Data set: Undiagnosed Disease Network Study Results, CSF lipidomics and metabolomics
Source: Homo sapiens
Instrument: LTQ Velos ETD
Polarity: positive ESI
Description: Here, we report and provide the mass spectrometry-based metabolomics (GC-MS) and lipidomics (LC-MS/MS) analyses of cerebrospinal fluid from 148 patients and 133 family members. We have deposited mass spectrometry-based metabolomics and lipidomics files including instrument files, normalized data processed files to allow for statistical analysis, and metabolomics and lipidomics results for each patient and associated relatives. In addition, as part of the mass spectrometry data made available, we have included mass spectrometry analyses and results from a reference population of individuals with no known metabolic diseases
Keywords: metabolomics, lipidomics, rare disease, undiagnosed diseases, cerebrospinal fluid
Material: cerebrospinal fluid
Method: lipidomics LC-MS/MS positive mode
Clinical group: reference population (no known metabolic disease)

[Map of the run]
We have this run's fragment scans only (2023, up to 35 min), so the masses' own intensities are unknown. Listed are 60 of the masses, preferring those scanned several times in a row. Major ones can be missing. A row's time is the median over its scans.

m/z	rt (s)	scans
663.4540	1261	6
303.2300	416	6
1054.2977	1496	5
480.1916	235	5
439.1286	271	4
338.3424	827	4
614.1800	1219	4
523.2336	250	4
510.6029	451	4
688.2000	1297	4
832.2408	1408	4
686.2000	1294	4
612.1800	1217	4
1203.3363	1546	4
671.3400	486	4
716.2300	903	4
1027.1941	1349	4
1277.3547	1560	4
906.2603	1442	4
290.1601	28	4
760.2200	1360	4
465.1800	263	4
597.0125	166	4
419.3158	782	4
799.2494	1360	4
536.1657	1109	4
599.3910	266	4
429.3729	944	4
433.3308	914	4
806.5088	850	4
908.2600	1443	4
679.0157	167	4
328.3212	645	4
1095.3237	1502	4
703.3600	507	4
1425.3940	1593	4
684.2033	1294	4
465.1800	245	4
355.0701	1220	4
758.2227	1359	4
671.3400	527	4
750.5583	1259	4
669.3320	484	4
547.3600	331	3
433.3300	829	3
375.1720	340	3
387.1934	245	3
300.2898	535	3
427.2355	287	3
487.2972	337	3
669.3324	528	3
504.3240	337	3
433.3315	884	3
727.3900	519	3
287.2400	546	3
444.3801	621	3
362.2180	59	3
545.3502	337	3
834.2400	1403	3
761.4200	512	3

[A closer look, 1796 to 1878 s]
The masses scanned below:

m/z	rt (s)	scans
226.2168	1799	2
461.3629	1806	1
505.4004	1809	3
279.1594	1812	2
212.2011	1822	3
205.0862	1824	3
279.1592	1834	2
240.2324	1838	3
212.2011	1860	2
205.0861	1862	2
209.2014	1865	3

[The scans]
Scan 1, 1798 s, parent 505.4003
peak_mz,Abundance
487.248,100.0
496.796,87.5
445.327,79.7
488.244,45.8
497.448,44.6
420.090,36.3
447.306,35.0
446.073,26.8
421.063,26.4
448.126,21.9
Tentative composition C30H53N2O4+. This scan alone may not settle the call.

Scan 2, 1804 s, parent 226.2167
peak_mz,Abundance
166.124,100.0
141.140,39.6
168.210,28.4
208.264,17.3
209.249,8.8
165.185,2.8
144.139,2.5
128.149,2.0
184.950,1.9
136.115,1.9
Tentative composition C14H28NO+. This scan alone may not settle the call.

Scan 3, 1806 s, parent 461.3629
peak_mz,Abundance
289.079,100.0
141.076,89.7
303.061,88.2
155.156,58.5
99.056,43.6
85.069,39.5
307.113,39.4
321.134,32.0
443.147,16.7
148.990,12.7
Tentative composition C29H49O4+. This ion alone may not settle the call. Much of the strong signal is not assigned to this ion.

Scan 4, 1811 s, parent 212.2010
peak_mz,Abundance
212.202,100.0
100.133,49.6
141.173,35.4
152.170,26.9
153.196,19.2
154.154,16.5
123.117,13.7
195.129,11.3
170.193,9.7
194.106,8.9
Tentative composition C13H26NO+.

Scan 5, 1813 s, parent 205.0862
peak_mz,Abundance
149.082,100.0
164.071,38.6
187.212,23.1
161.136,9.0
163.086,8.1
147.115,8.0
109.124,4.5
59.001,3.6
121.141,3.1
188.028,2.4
Ion formula C12H13O3+; adduct and structure open. This scan alone may not settle the call. Much of the strong signal is not assigned to this ion.

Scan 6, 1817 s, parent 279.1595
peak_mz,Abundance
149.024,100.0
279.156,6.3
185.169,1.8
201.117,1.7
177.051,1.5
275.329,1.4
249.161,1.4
Tentative composition C16H23O4+. (p = 0.88). Likely class: Benzene and substituted derivatives.
Candidates for C16H22O4 [M+H]+, with the chance of each:
  Dibutyl phthalate, CCCCOC(=O)c1ccccc1C(=O)OCCCC 0.09
  Octyl hydrogen phthalate, CCCCCCCCOC(=O)c1ccccc1C(=O)O 0.06
  Diisobutyl phthalate, CC(C)COC(=O)c1ccccc1C(=O)OCC(C)C 0.06
  1-O-ethyl 2-O-(2-ethylbutyl) benzene-1,2-dicarboxylate, CCOC(=O)c1ccccc1C(=O)OCC(CC)CC (in silico) 0.04
  something else 0.75
Annotated peaks:
  149.024 C8H5O3+

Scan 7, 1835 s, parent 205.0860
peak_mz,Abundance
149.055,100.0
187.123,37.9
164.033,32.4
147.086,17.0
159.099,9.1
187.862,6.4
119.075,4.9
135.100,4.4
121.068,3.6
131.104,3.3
Tentative composition C12H13O3+. This scan alone may not settle the call. Much of the strong signal is not assigned to this ion.

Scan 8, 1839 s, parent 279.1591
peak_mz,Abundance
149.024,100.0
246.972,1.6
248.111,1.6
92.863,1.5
Ion C16H23O4+, likely [M+H]+ of C16H22O4; structure open. (p = 0.83). Likely class: Benzene and substituted derivatives.
Candidates for C16H22O4 [M+H]+, with the chance of each:
  Octyl hydrogen phthalate, CCCCCCCCOC(=O)c1ccccc1C(=O)O 0.32
  Dibutyl phthalate, CCCCOC(=O)c1ccccc1C(=O)OCCCC 0.07
  Diisobutyl phthalate, CC(C)COC(=O)c1ccccc1C(=O)OCC(C)C 0.06
  something else 0.55
Annotated peaks:
  149.024 C8H5O3+

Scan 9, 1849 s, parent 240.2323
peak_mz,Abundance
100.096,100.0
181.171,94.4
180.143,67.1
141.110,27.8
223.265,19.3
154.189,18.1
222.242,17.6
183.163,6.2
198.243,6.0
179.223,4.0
Tentative composition C15H30NO+. This scan alone may not settle the call.

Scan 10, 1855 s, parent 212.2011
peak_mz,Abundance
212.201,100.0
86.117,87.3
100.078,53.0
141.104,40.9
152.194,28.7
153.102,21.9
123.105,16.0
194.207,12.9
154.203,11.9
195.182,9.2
Tentative composition C13H26NO+. Much of the strong signal is not assigned to this ion.

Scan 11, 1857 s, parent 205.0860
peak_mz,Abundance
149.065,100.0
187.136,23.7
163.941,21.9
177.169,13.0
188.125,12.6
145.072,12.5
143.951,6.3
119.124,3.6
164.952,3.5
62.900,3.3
Tentative composition C12H13O3+. This scan alone may not settle the call. Much of the strong signal is not assigned to this ion.

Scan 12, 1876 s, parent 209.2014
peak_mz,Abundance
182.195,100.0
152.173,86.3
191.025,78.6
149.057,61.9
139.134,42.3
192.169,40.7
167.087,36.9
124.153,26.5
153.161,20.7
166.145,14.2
Tentative composition C13H25N2+. This scan alone may not settle the call.

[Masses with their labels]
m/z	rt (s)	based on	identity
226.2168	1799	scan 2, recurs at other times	tentatively C14H28NO+ (perhaps background, or a peak's tail)
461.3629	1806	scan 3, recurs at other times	tentatively C29H49O4+ (the spectrum may be mixed) (perhaps background, or a peak's tail)
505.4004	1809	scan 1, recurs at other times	tentatively C30H53N2O4+ (perhaps background, or a peak's tail)
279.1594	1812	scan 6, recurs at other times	tentatively C16H23O4+ (perhaps background, or a peak's tail)
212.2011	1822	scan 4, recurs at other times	tentatively C13H26NO+ (perhaps background, or a peak's tail)
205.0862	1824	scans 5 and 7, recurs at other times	probably C12H13O3+ (the spectrum may be mixed) (perhaps background, or a peak's tail)
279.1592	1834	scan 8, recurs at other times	probably C16H22O4 [M+H]+ (perhaps background, or a peak's tail)
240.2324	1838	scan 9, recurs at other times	tentatively C15H30NO+ (perhaps background, or a peak's tail)
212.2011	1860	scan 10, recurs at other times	tentatively C13H26NO+ (the spectrum may be mixed) (perhaps background, or a peak's tail)
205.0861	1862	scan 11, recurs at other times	tentatively C12H13O3+ (the spectrum may be mixed) (perhaps background, or a peak's tail)
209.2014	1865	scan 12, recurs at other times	tentatively C13H25N2+ (perhaps background, or a peak's tail)